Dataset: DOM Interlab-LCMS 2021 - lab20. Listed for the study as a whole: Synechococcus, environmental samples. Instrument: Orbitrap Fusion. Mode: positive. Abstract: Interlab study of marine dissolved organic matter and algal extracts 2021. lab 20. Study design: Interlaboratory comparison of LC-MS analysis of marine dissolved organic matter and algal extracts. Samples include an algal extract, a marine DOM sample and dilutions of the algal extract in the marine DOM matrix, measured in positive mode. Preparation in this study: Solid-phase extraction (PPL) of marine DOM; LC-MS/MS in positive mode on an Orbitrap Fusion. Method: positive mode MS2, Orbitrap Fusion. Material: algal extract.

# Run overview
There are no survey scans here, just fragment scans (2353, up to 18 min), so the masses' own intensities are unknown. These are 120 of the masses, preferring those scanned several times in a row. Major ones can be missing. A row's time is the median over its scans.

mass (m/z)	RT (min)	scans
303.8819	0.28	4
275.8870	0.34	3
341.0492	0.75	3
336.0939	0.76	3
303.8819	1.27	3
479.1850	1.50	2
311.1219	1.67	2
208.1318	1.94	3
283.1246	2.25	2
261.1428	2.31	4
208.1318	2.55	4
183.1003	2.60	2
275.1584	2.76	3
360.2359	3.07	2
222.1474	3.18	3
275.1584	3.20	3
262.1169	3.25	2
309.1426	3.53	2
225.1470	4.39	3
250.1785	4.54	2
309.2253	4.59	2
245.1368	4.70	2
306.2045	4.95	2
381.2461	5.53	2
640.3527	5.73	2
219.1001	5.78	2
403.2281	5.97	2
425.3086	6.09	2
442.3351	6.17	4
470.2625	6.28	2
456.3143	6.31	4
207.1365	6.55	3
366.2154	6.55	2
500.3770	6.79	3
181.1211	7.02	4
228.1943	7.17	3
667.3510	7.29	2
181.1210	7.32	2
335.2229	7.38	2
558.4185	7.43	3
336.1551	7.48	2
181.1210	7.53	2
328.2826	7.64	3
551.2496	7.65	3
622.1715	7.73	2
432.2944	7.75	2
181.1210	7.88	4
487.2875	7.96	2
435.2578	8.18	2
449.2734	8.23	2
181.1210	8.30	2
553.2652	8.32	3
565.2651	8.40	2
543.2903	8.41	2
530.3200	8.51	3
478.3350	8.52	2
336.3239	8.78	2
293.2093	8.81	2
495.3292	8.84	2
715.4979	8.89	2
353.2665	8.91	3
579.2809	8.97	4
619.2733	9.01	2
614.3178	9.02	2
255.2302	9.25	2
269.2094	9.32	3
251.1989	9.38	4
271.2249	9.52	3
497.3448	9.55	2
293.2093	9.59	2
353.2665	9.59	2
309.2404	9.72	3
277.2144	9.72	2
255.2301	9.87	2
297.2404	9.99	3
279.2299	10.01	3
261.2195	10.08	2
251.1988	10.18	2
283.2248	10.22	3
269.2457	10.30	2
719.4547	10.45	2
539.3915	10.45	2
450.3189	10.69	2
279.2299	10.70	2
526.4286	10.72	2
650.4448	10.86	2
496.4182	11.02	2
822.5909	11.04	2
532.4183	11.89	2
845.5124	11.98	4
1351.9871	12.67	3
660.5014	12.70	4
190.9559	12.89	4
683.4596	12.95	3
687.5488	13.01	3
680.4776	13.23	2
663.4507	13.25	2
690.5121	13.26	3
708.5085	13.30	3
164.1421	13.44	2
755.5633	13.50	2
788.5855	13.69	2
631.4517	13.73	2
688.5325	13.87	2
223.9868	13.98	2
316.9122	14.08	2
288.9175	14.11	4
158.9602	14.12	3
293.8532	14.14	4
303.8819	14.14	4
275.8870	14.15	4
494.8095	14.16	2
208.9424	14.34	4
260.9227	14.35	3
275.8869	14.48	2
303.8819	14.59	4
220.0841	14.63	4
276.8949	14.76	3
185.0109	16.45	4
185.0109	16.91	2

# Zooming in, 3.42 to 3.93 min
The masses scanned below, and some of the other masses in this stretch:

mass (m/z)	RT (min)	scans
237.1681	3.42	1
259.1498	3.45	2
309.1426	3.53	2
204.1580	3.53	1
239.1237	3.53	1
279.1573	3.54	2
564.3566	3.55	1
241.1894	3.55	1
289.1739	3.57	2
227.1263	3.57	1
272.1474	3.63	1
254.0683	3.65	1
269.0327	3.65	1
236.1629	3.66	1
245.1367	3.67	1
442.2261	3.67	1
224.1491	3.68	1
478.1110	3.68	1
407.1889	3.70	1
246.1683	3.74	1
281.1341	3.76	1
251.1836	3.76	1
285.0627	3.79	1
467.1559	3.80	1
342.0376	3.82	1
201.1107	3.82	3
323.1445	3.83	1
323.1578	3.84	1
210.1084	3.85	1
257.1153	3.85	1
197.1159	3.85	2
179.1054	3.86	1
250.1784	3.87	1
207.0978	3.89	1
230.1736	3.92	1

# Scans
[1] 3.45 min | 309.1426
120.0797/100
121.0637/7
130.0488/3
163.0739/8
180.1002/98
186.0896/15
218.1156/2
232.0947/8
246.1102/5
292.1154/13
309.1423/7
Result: C15H21N2O5+; most likely C15H20N2O5 as [M+H]+. No structure assigned. Likely class: Carboxylic acids and derivatives.
Peak formulas, by exact mass:
120.0797: C8H10N+
121.0637: C8H9O+
163.0739: C10H11O2+
180.1002: C10H14NO2+
186.0896: C12H12NO+
232.0947: C13H14NO3+ loss of C2H7NO2
246.1102: C14H16NO3+ loss of CH5NO2
292.1154: C15H18NO5+ loss of NH3
309.1423: C15H21N2O5+ precursor
Structure candidates for C15H20N2O5 [M+H]+, most likely first:
COC(=O)C(Cc1ccccc1)NC(=O)CCC(N)C(=O)O (in silico) (0.23)
not listed (0.77)

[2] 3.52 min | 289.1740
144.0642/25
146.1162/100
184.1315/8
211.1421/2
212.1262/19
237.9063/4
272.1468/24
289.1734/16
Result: C13H25N2O5+; most likely C13H24N2O5 as [M+H]+. No structure assigned. Likely class: Carboxylic acids and derivatives.
Peak formulas, by exact mass:
144.0642: C6H10NO3+
146.1162: C7H16NO2+
184.1315: C10H18NO2+
212.1262: C11H18NO3+ loss of C2H7NO2
272.1468: C13H22NO5+ loss of NH3
289.1734: C13H25N2O5+ precursor
Structure candidates for C13H24N2O5 [M+H]+, most likely first:
COC(=O)C(N)CCC(=O)NC(CC(C)C)C(=O)OC (in silico) (0.12)
not listed (0.88)

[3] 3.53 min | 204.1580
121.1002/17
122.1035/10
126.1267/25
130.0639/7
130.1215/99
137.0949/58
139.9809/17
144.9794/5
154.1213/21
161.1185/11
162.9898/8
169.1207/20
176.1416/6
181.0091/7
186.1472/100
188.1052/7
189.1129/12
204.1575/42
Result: C10H22NO3+; most likely C10H21NO3 as [M+H]+. No structure assigned.
Peak formulas, by exact mass:
121.1002: C9H13+
126.1267: C8H16N+ loss of C2H6O3
130.1215: C7H16NO+ loss of C3H6O2
137.0949: C9H13O+
154.1213: C9H16NO+
169.1207: C10H17O2+ loss of H2O + NH3
186.1472: C10H20NO2+ loss of H2O
204.1575: C10H22NO3+ precursor

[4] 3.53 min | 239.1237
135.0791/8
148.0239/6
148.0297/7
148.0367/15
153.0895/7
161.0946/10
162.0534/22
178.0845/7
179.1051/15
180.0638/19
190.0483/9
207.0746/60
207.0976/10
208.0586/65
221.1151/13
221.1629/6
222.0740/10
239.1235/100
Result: Best ion formula, uncertain: C11H20NaO4+. This spectrum alone may not be enough to confirm it. Some main peaks are unassigned, so the spectrum may be mixed.

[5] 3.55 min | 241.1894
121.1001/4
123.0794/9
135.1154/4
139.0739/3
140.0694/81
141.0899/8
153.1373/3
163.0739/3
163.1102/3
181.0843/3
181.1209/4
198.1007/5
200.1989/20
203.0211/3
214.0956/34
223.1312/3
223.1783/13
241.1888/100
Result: Best ion formula, uncertain: C13H25N2O2+.
Peak formulas, by exact mass:
121.1001: C9H13+
123.0794: C8H11O+
135.1154: C10H15+
140.0694: C7H10NO2+
141.0899: C8H13O2+
181.1209: C11H17O2+ loss of C2H8N2
223.1783: C13H23N2O+ loss of H2O
241.1888: C13H25N2O2+ precursor

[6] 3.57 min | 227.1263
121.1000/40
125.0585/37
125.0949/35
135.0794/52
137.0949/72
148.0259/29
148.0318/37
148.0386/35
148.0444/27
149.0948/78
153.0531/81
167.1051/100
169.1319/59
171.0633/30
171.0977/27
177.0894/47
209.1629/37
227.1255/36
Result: C12H19O4+; most likely C12H18O4 as [M+H]+. No structure assigned.
Peak formulas, by exact mass:
121.1000: C9H13+
125.0585: C7H9O2+
125.0949: C8H13O+
135.0794: C9H11O+ loss of C3H8O3
137.0949: C9H13O+ loss of C3H6O3
149.0948: C10H13O+ loss of C2H6O3
153.0531: C8H9O3+ loss of C4H10O
167.1051: C10H15O2+ loss of C2H4O2
171.0633: C8H11O4+ loss of C4H8
177.0894: C11H13O2+
227.1255: C12H19O4+ precursor

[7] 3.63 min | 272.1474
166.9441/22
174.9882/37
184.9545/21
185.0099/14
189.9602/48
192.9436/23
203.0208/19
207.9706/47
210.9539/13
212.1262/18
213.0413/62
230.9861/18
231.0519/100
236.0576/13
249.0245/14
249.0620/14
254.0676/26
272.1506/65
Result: Elutes with scan 2, and the two masses fit one molecule, C13H24N2O5, as [M+H]+ there and [M+H-NH3]+ here. Going by this scan only: Precursor loses C2H4O2 to 212.1262.

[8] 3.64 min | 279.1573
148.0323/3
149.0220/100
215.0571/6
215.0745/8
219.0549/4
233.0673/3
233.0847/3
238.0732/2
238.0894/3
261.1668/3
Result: C16H23O4+; most likely C16H22O4 as [M+H]+. No structure assigned. Likely class: Benzene and substituted derivatives.
Peak formulas, by exact mass:
149.0220: C8H5O3+
Structure candidates for C16H22O4 [M+H]+, most likely first:
Dibutyl phthalate, CCCCOC(=O)c1ccccc1C(=O)OCCCC (0.04)
Octyl hydrogen phthalate, CCCCCCCCOC(=O)c1ccccc1C(=O)O (0.04)
Diisobutyl phthalate, CC(C)COC(=O)c1ccccc1C(=O)OCC(C)C (0.04)
not listed (0.88)

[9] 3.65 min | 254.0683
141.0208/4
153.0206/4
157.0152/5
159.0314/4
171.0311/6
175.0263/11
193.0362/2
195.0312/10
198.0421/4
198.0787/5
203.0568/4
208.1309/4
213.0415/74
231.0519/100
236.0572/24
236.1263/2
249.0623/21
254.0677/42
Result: Reads as metal adduct ion.

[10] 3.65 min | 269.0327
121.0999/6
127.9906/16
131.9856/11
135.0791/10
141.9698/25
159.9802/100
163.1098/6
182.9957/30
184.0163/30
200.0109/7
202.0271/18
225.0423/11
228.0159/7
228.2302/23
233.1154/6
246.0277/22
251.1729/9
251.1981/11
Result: Likely iron adduct ion: FeC10H15NO4+.

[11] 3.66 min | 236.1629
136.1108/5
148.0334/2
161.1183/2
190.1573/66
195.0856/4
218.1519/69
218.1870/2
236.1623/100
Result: C14H22NO2+; most likely C14H21NO2 as [M+H]+. No structure assigned. Likely class: Pyridines and derivatives.
Peak formulas, by exact mass:
136.1108: C9H14N+
190.1573: C13H20N+ loss of CH2O2
218.1519: C14H20NO+ loss of H2O
236.1623: C14H22NO2+ precursor

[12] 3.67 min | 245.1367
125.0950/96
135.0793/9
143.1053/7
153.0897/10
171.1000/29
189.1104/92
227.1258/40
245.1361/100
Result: The ion is C12H21O5+.
Peak formulas, by exact mass:
125.0950: C8H13O+
135.0793: C9H11O+
143.1053: C8H15O2+
153.0897: C9H13O2+ loss of C3H8O3
171.1000: C9H15O3+ loss of C3H6O2
189.1104: C9H17O4+ loss of C3H4O
227.1258: C12H19O4+ loss of H2O
245.1361: C12H21O5+ precursor

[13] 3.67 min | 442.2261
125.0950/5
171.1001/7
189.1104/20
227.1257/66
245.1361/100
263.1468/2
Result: Tentatively the lipid MGMG 9:1;O2 (C18H32O11, [M+NH4]+).
Peak formulas, by exact mass:
125.0950: C8H13O+
171.1001: C9H15O3+
189.1104: C9H17O4+
227.1257: C12H19O4+
245.1361: C12H21O5+

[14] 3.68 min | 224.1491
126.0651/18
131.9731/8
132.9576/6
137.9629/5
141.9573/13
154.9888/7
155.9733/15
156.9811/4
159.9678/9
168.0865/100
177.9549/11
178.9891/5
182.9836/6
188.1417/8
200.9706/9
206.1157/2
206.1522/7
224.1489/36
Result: C10H18N5O+; most likely C10H17N5O as [M+H]+. No structure assigned. Likely class: Triazines.
Peak formulas, by exact mass:
126.0651: C5H8N3O+ loss of C5H10N2
168.0865: C6H10N5O+ loss of C4H8
224.1489: C10H18N5O+ precursor
Structure candidates for C10H17N5O [M+H]+, most likely first:
CC(C)(C)Nc1nc(NC2CC2)nc(=O)[nH]1 (0.33)
C=CCOc1nc(N)nc(NC(C)(C)C)n1 (in silico) (0.10)
not listed (0.57)

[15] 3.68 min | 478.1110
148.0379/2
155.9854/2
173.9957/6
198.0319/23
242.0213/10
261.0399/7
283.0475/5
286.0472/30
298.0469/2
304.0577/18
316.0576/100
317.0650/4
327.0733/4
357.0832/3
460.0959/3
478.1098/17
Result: Likely iron adduct ion: FeC18H30O11+.

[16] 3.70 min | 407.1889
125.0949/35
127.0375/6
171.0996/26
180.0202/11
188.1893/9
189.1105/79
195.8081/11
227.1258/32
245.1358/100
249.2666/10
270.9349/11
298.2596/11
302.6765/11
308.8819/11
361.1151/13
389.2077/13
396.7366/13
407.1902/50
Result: Comes out with scan 13, and the two masses fit one molecule, C18H32O11, as [M+NH4]+ there and [M+H-H2O]+ here. From this scan alone: Candidate ion formulas, none certain: C18H31O10+, score 0.61. The first would be C18H30O10 as [M+H]+. Under C18H31O10+: fragments: 245.1358 C12H21O5+, 227.1258 C12H19O4+, 189.1105 C9H17O4+, 171.0996 C9H15O3+, 127.0375 C6H7O3+, 125.0949 C8H13O+. Precursor loses C6H10O5 to 245.1358, C6H12O6 to 227.1258.

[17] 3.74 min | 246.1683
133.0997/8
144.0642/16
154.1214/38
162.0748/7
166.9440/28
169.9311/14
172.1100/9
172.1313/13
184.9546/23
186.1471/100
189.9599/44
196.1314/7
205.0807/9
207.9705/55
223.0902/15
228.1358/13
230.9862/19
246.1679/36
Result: Best ion formula, uncertain: C12H24NO4+.

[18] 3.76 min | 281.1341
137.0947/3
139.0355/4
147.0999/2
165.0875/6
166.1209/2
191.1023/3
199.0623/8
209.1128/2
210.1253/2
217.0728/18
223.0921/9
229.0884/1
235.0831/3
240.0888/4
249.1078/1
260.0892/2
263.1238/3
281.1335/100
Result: Precursor loses H2O to 263.1238. Fragments with one fitting formula: 147.0999 C7H15O3+, 137.0947 C9H13O+.

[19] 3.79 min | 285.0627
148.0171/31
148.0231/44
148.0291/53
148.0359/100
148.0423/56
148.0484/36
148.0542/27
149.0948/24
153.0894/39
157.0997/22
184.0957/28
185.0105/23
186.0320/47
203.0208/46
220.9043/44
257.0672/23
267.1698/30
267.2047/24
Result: Precursor loses CO to 257.0672. Fragments with one fitting formula: 149.0948 C10H13O+.

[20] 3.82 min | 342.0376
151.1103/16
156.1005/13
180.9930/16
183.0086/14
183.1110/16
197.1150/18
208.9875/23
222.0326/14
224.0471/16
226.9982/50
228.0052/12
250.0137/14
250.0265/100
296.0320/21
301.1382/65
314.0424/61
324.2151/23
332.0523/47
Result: Precursor loses CO to 314.0424, CH2O2 to 296.0320.

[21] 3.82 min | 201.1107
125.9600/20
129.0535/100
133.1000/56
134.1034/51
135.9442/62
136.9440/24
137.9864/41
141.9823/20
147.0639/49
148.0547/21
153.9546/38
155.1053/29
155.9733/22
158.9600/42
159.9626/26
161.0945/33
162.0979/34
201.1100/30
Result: C10H17O4+; most likely C10H16O4 as [M+H]+. No structure assigned. Some main peaks are unassigned, so the spectrum may be mixed.

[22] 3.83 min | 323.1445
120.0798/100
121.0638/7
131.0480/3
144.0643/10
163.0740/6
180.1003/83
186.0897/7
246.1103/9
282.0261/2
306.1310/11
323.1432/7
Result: Fragments with one fitting formula: 144.0643 C6H10NO3+, 121.0638 C8H9O+, 120.0798 C8H10N+.

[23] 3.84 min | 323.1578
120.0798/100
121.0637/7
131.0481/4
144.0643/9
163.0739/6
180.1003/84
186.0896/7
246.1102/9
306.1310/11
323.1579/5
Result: C16H23N2O5+; most likely C16H22N2O5 as [M+H]+. No structure assigned. Likely class: Carboxylic acids and derivatives.
Peak formulas, by exact mass:
120.0798: C8H10N+
121.0637: C8H9O+
144.0643: C6H10NO3+
163.0739: C10H11O2+
180.1003: C10H14NO2+
186.0896: C12H12NO+
246.1102: C14H16NO3+ loss of C2H7NO2
306.1310: C16H20NO5+ loss of NH3
323.1579: C16H23N2O5+ precursor
Structure candidates for C16H22N2O5 [M+H]+, most likely first:
COC(=O)C(N)CCC(=O)NC(Cc1ccccc1)C(=O)OC (in silico) (0.19)
not listed (0.81)

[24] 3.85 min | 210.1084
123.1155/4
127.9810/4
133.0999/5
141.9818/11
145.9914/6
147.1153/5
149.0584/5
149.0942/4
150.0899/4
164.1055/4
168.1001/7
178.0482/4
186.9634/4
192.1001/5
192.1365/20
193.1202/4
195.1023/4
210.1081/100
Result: The ion is C9H17NNaO3+. This ion alone may not settle the call.

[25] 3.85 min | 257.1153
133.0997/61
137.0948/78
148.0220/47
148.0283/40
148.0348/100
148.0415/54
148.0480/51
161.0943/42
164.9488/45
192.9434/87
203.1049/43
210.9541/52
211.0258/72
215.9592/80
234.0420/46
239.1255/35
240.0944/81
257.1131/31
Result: Fragments with one fitting formula: 161.0943 C11H13O+, 137.0948 C9H13O+, 133.0997 C10H13+.

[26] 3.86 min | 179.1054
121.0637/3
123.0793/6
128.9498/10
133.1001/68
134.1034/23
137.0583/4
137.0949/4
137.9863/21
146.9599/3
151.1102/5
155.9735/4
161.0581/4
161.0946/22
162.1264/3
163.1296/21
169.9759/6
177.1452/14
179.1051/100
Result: The ion is C11H15O2+. This ion alone may not settle the call.
Peak formulas, by exact mass:
121.0637: C8H9O+ loss of C3H6O
123.0793: C8H11O+ loss of C3H4O
133.1001: C10H13+ loss of CH2O2
137.0583: C8H9O2+ loss of C3H6
137.0949: C9H13O+ loss of C2H2O
151.1102: C10H15O+ loss of CO
161.0946: C11H13O+ loss of H2O
179.1051: C11H15O2+ precursor

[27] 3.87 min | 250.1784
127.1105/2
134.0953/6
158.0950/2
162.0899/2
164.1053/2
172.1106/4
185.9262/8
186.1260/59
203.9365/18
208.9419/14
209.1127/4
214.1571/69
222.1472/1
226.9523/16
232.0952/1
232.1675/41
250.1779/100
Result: C15H24NO2+; most likely C15H23NO2 as [M+H]+. No structure assigned.
Peak formulas, by exact mass:
134.0953: C9H12N+
172.1106: C12H14N+
186.1260: C13H16N+
214.1571: C15H20N+ loss of 2 H2O
232.1675: C15H22NO+ loss of H2O
250.1779: C15H24NO2+ precursor

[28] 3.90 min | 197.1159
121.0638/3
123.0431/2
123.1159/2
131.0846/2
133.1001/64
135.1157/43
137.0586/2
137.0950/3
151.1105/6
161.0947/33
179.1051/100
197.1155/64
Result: C11H16O3, [M+H]+: Loliolide or an isomer (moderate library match). CC1(C)CC(O)CC2(C)OC(=O)C=C12. Class: Organoheterocyclic compounds > Benzofurans.
Peak formulas, by exact mass:
121.0638: C8H9O+ loss of C3H8O2
123.0431: C7H7O2+ loss of C4H10O
123.1159: C9H15+ loss of C2H2O3
131.0846: C10H11+
133.1001: C10H13+ loss of CH2O2 + H2O
135.1157: C10H15+ loss of CH2O3
137.0586: C8H9O2+ loss of C3H8O
137.0950: C9H13O+ loss of C2H4O2
151.1105: C10H15O+ loss of CH2O2
161.0947: C11H13O+ loss of 2 H2O
179.1051: C11H15O2+ loss of H2O
197.1155: C11H17O3+ precursor

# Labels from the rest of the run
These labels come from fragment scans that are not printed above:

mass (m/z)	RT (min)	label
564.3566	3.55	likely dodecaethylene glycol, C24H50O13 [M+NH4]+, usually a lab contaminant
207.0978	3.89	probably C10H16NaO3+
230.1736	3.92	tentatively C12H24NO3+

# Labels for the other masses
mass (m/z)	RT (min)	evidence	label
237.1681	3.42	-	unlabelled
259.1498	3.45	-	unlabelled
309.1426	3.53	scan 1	probably C15H20N2O5 [M+H]+
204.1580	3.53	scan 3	probably C10H21NO3 [M+H]+
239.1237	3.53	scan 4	tentatively C11H20NaO4+ (the spectrum may be mixed)
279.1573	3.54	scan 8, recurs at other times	probably C16H22O4 [M+H]+ (perhaps background, or a peak's tail)
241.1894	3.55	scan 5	tentatively C13H25N2O2+
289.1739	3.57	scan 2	probably C13H24N2O5 [M+H]+
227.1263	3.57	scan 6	probably C12H18O4 [M+H]+
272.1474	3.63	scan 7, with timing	probably [M+H-NH3]+ of the molecule that gives 289.1739 (C13H24N2O5)
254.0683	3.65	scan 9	probably a metal adduct ion
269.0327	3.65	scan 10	probably an iron adduct ion
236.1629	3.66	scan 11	probably C14H21NO2 [M+H]+
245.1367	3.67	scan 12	C12H21O5+
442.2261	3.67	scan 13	tentatively MGMG 9:1;O2, C18H32O11 [M+NH4]+
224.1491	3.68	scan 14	probably C10H17N5O [M+H]+
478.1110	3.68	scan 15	probably an iron adduct ion
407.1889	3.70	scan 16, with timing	probably [M+H-H2O]+ of the molecule that gives 442.2261 (tentatively MGMG 9:1;O2)
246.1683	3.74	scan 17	tentatively C12H24NO4+
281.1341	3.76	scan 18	unlabelled
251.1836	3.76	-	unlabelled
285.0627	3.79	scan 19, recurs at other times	unlabelled (perhaps background, or a peak's tail)
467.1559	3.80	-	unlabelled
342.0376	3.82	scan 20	unlabelled
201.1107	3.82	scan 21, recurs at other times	probably C10H16O4 [M+H]+ (the spectrum may be mixed) (perhaps background, or a peak's tail)
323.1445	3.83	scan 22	unlabelled
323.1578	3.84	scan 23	probably C16H22N2O5 [M+H]+
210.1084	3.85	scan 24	probably C9H17NNaO3+
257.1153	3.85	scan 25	unlabelled
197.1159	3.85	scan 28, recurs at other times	tentatively Loliolide or an isomer, C11H16O3 [M+H]+ (perhaps background, or a peak's tail)
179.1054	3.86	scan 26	probably C11H15O2+
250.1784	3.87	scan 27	probably C15H23NO2 [M+H]+

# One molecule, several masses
- At 3.57 min, 2 masses probably come from one molecule, C13H24N2O5: 289.1739 [M+H]+ and 272.1474 [M+H-NH3]+.
- At 3.67 min, 2 masses probably come from one molecule, tentatively MGMG 9:1;O2 (C18H32O11): 442.2261 [M+NH4]+ and 407.1889 [M+H-H2O]+.